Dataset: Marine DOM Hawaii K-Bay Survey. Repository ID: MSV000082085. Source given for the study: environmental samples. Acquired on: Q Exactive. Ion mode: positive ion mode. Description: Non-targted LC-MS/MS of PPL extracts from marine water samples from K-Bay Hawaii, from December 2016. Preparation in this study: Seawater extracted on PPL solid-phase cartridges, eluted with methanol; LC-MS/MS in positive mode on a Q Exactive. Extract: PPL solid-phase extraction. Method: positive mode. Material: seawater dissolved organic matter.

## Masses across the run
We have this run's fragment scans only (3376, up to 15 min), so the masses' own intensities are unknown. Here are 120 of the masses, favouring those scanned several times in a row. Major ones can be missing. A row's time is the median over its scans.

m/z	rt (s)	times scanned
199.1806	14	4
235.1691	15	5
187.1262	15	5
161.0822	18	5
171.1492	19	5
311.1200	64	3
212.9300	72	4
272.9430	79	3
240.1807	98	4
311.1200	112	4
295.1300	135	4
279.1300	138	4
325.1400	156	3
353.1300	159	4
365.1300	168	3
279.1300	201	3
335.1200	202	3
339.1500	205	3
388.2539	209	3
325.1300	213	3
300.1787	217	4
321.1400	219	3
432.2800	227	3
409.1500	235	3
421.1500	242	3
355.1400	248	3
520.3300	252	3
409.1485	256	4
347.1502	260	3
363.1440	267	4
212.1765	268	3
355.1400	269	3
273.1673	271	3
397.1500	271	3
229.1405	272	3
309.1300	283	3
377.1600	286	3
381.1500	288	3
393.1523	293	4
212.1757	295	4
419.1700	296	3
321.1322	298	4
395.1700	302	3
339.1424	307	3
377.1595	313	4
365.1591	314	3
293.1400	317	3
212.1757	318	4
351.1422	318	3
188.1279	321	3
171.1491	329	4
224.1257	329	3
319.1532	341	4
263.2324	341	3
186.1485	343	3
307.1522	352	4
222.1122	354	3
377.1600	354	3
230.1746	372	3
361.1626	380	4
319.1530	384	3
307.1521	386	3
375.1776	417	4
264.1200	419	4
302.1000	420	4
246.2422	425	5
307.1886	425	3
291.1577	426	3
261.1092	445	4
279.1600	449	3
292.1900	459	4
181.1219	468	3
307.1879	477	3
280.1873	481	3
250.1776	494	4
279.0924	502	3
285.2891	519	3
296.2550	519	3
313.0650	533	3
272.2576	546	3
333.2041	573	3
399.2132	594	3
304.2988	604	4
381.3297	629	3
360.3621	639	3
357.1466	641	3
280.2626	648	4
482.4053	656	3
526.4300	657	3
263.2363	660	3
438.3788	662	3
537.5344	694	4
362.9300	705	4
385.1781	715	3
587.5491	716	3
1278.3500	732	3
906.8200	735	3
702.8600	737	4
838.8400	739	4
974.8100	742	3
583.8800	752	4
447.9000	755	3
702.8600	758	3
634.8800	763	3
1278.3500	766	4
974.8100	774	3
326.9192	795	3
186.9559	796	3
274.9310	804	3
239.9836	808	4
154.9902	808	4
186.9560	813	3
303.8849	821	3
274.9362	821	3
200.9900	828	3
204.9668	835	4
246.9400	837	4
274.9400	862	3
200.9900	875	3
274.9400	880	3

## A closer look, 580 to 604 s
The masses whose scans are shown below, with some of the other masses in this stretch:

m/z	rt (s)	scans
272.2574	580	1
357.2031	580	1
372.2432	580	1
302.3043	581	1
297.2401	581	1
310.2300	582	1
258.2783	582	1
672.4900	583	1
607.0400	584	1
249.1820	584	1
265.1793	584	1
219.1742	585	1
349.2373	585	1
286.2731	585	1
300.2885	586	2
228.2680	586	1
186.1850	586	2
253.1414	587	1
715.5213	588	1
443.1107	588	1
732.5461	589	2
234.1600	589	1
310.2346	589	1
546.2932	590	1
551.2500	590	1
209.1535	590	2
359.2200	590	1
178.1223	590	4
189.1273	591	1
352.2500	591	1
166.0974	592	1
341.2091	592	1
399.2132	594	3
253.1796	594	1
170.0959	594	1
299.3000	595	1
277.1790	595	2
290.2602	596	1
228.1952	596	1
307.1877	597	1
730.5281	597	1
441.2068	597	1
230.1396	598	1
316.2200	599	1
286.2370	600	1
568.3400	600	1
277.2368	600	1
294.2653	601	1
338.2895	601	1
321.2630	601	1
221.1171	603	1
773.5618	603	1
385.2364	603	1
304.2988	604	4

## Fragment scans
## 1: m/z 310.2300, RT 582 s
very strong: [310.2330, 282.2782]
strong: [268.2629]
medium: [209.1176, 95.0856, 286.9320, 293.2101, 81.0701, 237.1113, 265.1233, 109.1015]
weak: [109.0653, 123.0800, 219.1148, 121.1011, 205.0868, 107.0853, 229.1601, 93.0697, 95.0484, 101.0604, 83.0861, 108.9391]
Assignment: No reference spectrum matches. No formula scored well. Small ions: 121.1011 C9H13+, 109.1015 C8H13+, 109.0653 C7H9O+, 107.0853 C8H11+, 101.0604 C5H9O2+, 95.0856 C7H11+, 93.0697 C7H9+, 83.0861 C6H11+, 81.0701 C6H9+.

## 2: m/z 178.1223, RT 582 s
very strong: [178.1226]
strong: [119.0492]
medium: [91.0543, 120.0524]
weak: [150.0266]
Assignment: The ion is C11H16NO+. Estimated probability 1.00.
Candidates for C11H16NO [M]+, with the chance of each:
trimethyl(phenacyl)azanium, C[N+](C)(C)CC(=O)c1ccccc1 (51%)
none of these (49%)
Fragment ions:
178.1226: precursor
119.0492: C8H7O+
91.0543: C7H7+

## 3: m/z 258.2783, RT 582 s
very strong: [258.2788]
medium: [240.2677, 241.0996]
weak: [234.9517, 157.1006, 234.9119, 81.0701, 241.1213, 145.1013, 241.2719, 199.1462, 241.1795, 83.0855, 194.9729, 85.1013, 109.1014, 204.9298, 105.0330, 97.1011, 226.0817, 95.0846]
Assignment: Ion formula probably C16H36NO+.

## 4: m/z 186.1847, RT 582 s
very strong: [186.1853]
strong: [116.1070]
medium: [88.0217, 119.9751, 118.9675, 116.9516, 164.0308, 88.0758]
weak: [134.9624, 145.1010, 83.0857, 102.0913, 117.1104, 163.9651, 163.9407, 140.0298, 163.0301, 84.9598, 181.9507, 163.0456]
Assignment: Likely formula C11H23NO ([M+H]+, ion C11H24NO+).

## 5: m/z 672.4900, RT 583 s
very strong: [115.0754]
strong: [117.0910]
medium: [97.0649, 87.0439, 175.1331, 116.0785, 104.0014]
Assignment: Likely formula C33H66O12 ([M+NH4]+, ion C33H70NO12+). Estimated probability 0.84.
Candidates for C33H66O12 [M+NH4]+, with the chance of each:
CC(O)COC(C)COC(C)COC(C)COC(C)COC(C)COC(C)COC(C)COC(C)COC(C)COCC1CO1 (in silico) (13%)
none of these (87%)
Fragment ions:
175.1331: C9H19O3+
117.0910: C6H13O2+
115.0754: C6H11O2+
97.0649: C6H9O+
87.0439: C4H7O2+

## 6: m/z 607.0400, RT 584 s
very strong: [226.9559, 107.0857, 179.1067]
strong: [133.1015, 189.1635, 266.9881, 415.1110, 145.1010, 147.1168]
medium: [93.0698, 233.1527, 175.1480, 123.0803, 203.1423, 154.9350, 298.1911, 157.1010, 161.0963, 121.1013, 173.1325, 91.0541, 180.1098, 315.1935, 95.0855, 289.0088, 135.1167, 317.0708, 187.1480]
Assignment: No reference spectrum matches. No formula scored well. Small ions: 173.1325 C13H17+, 157.1010 C12H13+, 147.1168 C11H15+, 145.1010 C11H13+, 135.1167 C10H15+, 133.1015 C10H13+, 123.0803 C8H11O+, 121.1013 C9H13+, 107.0857 C8H11+, 95.0855 C7H11+, 93.0698 C7H9+, 91.0541 C7H7+.

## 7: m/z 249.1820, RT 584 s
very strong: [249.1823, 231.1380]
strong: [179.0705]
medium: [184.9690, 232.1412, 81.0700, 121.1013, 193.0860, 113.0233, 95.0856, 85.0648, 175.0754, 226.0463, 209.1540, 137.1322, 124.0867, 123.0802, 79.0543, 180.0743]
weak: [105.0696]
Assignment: The ion is C14H26NaO2+. This ion alone may not settle the call.

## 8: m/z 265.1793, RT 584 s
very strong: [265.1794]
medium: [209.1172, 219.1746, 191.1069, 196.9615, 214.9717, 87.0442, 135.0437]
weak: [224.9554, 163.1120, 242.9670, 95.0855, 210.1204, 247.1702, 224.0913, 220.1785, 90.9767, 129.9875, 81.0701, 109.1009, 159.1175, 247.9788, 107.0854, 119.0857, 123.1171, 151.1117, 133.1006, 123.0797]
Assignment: Ion formula probably C16H25O3+. Estimated probability 0.67.
Fragment ions:
265.1794: precursor
247.1702: C16H23O2+
219.1746: C15H23O+
209.1172: C12H17O3+
191.1069: C12H15O2+
163.1120: C11H15O+
159.1175: C12H15+
151.1117: C10H15O+
135.0437: C8H7O2+
133.1006: C10H13+
123.1171: C9H15+
123.0797: C8H11O+
119.0857: C9H11+
109.1009: C8H13+
107.0854: C8H11+
95.0855: C7H11+
87.0442: C4H7O2+
81.0701: C6H9+

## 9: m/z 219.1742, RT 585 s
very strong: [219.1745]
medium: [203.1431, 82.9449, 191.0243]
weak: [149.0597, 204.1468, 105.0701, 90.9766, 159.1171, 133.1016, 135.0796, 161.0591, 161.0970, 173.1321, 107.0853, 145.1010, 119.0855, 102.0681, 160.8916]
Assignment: The ion is C15H23O+. Estimated probability 0.94.
Fragment ions:
219.1745: precursor
203.1431: C14H19O+
173.1321: C13H17+
161.0970: C11H13O+
159.1171: C12H15+
145.1010: C11H13+
135.0796: C9H11O+
133.1016: C10H13+
119.0855: C9H11+
107.0853: C8H11+
105.0701: C8H9+

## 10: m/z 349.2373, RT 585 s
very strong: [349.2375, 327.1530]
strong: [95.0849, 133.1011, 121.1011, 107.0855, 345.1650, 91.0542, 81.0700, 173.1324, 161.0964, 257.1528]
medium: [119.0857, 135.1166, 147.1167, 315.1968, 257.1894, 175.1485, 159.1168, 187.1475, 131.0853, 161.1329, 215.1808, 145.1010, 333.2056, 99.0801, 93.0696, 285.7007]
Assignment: The ion is C21H33O4+. Estimated probability 0.98.
Fragment ions:
349.2375: precursor
333.2056: C20H29O4+
315.1968: C20H27O3+
257.1894: C18H25O+
187.1475: C14H19+
175.1485: C13H19+
173.1324: C13H17+
161.1329: C12H17+
161.0964: C11H13O+
159.1168: C12H15+
147.1167: C11H15+
145.1010: C11H13+
135.1166: C10H15+
133.1011: C10H13+
131.0853: C10H11+
121.1011: C9H13+
119.0857: C9H11+
107.0855: C8H11+
99.0801: C6H11O+
95.0849: C7H11+
93.0696: C7H9+
91.0542: C7H7+
81.0700: C6H9+

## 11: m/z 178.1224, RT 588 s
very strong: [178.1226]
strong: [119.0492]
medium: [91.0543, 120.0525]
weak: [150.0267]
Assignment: The ion is C11H16NO+. Estimated probability 1.00.
Fragment ions:
178.1226: precursor
119.0492: C8H7O+
91.0543: C7H7+

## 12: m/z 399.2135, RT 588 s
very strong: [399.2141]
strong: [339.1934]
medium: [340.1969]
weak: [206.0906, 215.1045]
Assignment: Likely formula C22H32O5 ([M+Na]+, ion C22H32NaO5+). Estimated probability 0.95.
Fragment ions:
399.2141: precursor
339.1934: C20H28NaO3+
215.1045: C12H16NaO2+

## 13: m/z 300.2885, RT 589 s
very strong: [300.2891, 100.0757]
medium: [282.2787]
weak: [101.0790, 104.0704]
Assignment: The ion is C18H38NO2+. Estimated probability 1.00.
Fragment ions:
300.2891: precursor
282.2787: C18H36NO+
104.0704: C4H10NO2+
100.0757: C5H10NO+

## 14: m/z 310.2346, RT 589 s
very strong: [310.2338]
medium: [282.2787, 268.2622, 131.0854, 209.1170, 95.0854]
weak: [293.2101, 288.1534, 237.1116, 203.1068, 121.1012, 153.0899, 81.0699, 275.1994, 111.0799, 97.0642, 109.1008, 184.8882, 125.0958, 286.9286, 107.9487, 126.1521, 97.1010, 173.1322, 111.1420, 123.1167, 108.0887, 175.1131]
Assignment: Ion formula probably C16H33NNaO3+. This ion alone may not settle the call.

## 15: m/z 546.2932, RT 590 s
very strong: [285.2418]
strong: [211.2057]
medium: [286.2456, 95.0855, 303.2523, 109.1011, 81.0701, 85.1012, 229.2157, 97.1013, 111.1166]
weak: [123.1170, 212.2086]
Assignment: Tentatively the lipid SQMG 14:0 (C23H44O11S, [M+NH4]+). Estimated probability 0.66.
Fragment ions:
303.2523: C17H35O4+
285.2418: C17H33O3+
229.2157: C14H29O2+
211.2057: C14H27O+
123.1170: C9H15+
111.1166: C8H15+
109.1011: C8H13+
97.1013: C7H13+
95.0855: C7H11+
85.1012: C6H13+
81.0701: C6H9+

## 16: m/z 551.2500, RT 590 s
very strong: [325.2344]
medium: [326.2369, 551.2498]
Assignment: Elutes with scan 15, and the two masses fit one molecule, C23H44O11S, as [M+NH4]+ there and [M+Na]+ here. Tentatively the lipid SQMG 14:0 (C23H44O11S, [M+Na]+). This scan alone may not settle the call. Estimated probability 0.65.
Fragment ions:
551.2498: precursor
325.2344: C17H34NaO4+

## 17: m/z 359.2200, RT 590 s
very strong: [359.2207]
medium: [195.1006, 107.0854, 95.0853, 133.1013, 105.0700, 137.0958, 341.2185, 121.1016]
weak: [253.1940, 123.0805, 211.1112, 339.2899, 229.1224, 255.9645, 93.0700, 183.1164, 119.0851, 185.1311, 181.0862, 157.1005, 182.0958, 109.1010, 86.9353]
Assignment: Ion formula probably C22H31O4+. This scan alone may not settle the call. Estimated probability 0.65.
Fragment ions:
359.2207: precursor
253.1940: C19H25+
229.1224: C15H17O2+
211.1112: C15H15O+
183.1164: C14H15+
181.0862: C10H13O3+
157.1005: C12H13+
137.0958: C9H13O+
133.1013: C10H13+
123.0805: C8H11O+
121.1016: C9H13+
119.0851: C9H11+
109.1010: C8H13+
107.0854: C8H11+
105.0700: C8H9+
95.0853: C7H11+
93.0700: C7H9+

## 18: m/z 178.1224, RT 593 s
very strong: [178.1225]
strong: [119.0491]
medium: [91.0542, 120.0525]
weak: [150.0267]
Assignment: The ion is C11H16NO+. Estimated probability 1.00.
Fragment ions:
178.1225: precursor
119.0491: C8H7O+
91.0542: C7H7+

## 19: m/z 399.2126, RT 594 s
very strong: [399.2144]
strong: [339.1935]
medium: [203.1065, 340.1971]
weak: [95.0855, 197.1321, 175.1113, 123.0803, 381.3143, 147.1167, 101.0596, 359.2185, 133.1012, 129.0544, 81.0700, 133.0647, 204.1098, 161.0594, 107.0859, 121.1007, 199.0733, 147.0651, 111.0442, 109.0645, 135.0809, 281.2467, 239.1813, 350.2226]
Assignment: Likely formula C22H32O5 ([M+Na]+, ion C22H32NaO5+). Estimated probability 0.97.
Fragment ions:
399.2144: precursor
339.1935: C20H28NaO3+
203.1065: C13H15O2+
199.0733: C11H12NaO2+
197.1321: C15H17+
175.1113: C12H15O+
161.0594: C10H9O2+
147.1167: C11H15+
147.0651: C6H11O4+
135.0809: C9H11O+
133.1012: C10H13+
133.0647: C9H9O+
129.0544: C6H9O3+
123.0803: C8H11O+
121.1007: C9H13+
111.0442: C6H7O2+
109.0645: C7H9O+
107.0859: C8H11+
101.0596: C5H9O2+
95.0855: C7H11+
81.0700: C6H9+

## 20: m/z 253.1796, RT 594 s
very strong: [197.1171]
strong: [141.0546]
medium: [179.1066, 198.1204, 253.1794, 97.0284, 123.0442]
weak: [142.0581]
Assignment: Likely formula C15H24O3 ([M+H]+, ion C15H25O3+). Estimated probability 0.92.
Candidates for C15H24O3 [M+H]+, with the chance of each:
5,7-ditert-butyl-8-oxabicyclo[3.2.1]octane-3,6-dione, CC(C)(C)C1C(=O)C2(C(C)(C)C)CC(=O)CC1O2 (9%)
CC(C)(C)CC(=O)C=CC=CC(=O)OC(C)(C)C (in silico) (4%)
none of these (87%)
Fragment ions:
253.1794: precursor
197.1171: C11H17O3+
179.1066: C11H15O2+
141.0546: C7H9O3+
123.0442: C7H7O2+
97.0284: C5H5O2+

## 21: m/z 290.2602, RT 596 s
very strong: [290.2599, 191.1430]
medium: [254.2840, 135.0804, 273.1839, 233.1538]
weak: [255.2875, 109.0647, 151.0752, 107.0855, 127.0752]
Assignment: Likely formula C17H36ClN ([M+H]+, ion C17H37ClN+). This scan alone may not settle the call. Estimated probability 0.76.
Fragment ions:
290.2599: precursor
254.2840: C17H36N+

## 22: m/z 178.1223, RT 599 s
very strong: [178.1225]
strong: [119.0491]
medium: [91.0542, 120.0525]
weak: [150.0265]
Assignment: The ion is C11H16NO+. Estimated probability 1.00.
Fragment ions:
178.1225: precursor
119.0491: C8H7O+
91.0542: C7H7+

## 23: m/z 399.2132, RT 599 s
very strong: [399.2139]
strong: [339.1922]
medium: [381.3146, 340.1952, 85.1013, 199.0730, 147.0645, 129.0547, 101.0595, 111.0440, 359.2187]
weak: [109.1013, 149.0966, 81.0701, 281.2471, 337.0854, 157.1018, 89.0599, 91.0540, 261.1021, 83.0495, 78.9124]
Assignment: Likely formula C22H32O5 ([M+Na]+, ion C22H32NaO5+). Estimated probability 0.96.
Candidates for C22H32O5 [M+Na]+, with the chance of each:
Crassin-acetate, C=C1C(=O)OC2CC1C(OC(C)=O)CC(C)=CCCC(C)=CCCC2(C)O (20%)
C=C1C(=O)C23C(O)CC4C(C)(C)CCC(OC(C)=O)C4(C)C2CCC1C3O (13%)
Rosthornin A, C=C1C(=O)C23CCC4C(C)(CO)CCCC4(C)C2C(OC(C)=O)CC1(O)C3 (9%)
C=C1C2CCC3CC4(OCC3(C2)C1O)C(OC(C)=O)CCC(C)(C)C4C=O (3%)
none of these (55%)
Fragment ions:
399.2139: precursor
339.1922: C20H28NaO3+
199.0730: C11H12NaO2+
157.1018: C12H13+
149.0966: C10H13O+
147.0645: C6H11O4+
129.0547: C6H9O3+
111.0440: C6H7O2+
109.1013: C8H13+
101.0595: C5H9O2+
91.0540: C7H7+
85.1013: C6H13+
83.0495: C5H7O+
81.0701: C6H9+

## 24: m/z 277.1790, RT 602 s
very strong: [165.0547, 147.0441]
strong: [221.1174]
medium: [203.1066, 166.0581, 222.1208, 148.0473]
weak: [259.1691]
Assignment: The ion is C17H25O3+. Estimated probability 1.00. Likely class: Cinnamic acids and derivatives.
Fragment ions:
259.1691: C17H23O2+
221.1174: C13H17O3+
203.1066: C13H15O2+
165.0547: C9H9O3+
147.0441: C9H7O2+

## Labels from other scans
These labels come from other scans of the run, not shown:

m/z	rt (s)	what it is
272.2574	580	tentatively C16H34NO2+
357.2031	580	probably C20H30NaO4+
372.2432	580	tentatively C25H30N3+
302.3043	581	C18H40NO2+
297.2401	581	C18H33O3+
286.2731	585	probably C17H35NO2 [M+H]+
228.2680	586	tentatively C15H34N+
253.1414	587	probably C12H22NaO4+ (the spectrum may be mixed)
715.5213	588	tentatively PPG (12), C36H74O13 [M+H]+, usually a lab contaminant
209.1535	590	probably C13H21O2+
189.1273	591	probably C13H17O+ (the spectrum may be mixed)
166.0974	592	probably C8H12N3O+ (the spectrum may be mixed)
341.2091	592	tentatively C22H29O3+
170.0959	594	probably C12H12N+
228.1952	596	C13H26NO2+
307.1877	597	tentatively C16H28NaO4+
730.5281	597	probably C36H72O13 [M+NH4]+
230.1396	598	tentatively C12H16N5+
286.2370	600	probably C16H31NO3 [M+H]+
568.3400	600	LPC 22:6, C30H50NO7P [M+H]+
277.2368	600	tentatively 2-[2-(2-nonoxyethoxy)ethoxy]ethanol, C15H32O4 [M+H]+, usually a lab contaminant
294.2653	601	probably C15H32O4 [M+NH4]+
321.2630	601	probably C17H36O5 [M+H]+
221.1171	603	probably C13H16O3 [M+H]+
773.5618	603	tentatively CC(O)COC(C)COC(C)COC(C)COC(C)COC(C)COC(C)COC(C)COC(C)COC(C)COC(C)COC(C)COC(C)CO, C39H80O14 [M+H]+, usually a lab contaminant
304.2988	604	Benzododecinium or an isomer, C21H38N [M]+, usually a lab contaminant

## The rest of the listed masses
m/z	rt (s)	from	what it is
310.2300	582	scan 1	unknown
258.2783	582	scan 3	tentatively C16H36NO+
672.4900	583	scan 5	probably C33H66O12 [M+NH4]+
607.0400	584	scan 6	unknown
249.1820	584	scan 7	probably C14H26NaO2+
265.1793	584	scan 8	tentatively C16H25O3+
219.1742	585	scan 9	C15H23O+
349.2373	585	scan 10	C21H33O4+
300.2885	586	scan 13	C18H38NO2+
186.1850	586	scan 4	probably C11H23NO [M+H]+
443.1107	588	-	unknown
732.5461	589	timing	probably [M+NH4]+ of the molecule that gives 715.5213 (tentatively PPG (12)), usually a lab contaminant
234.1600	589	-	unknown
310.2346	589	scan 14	tentatively C16H33NNaO3+
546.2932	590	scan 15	tentatively SQMG 14:0, C23H44O11S [M+NH4]+
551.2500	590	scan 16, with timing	probably [M+Na]+ of the molecule that gives 546.2932 (tentatively SQMG 14:0)
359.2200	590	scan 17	tentatively C22H31O4+
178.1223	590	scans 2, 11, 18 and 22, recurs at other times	C11H16NO+ (perhaps background, or a peak's tail)
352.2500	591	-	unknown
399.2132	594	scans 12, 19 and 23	probably C22H32O5 [M+Na]+
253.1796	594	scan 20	probably C15H24O3 [M+H]+
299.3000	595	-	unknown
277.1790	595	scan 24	C17H25O3+
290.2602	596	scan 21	probably C17H36ClN [M+H]+
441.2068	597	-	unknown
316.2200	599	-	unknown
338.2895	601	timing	probably [M+NH4]+ of the molecule that gives 321.2630 (C17H36O5)
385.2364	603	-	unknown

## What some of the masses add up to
- At 588 s, 2 masses probably come from one molecule, tentatively PPG (12) (C36H74O13), usually a lab contaminant: 715.5213 [M+H]+ and 732.5461 [M+NH4]+.
- At 590 s, 2 masses probably come from one molecule, tentatively SQMG 14:0 (C23H44O11S): 546.2932 [M+NH4]+ and 551.2500 [M+Na]+.
- At 601 s, 2 masses probably come from one molecule, C17H36O5: 321.2630 [M+H]+ and 338.2895 [M+NH4]+.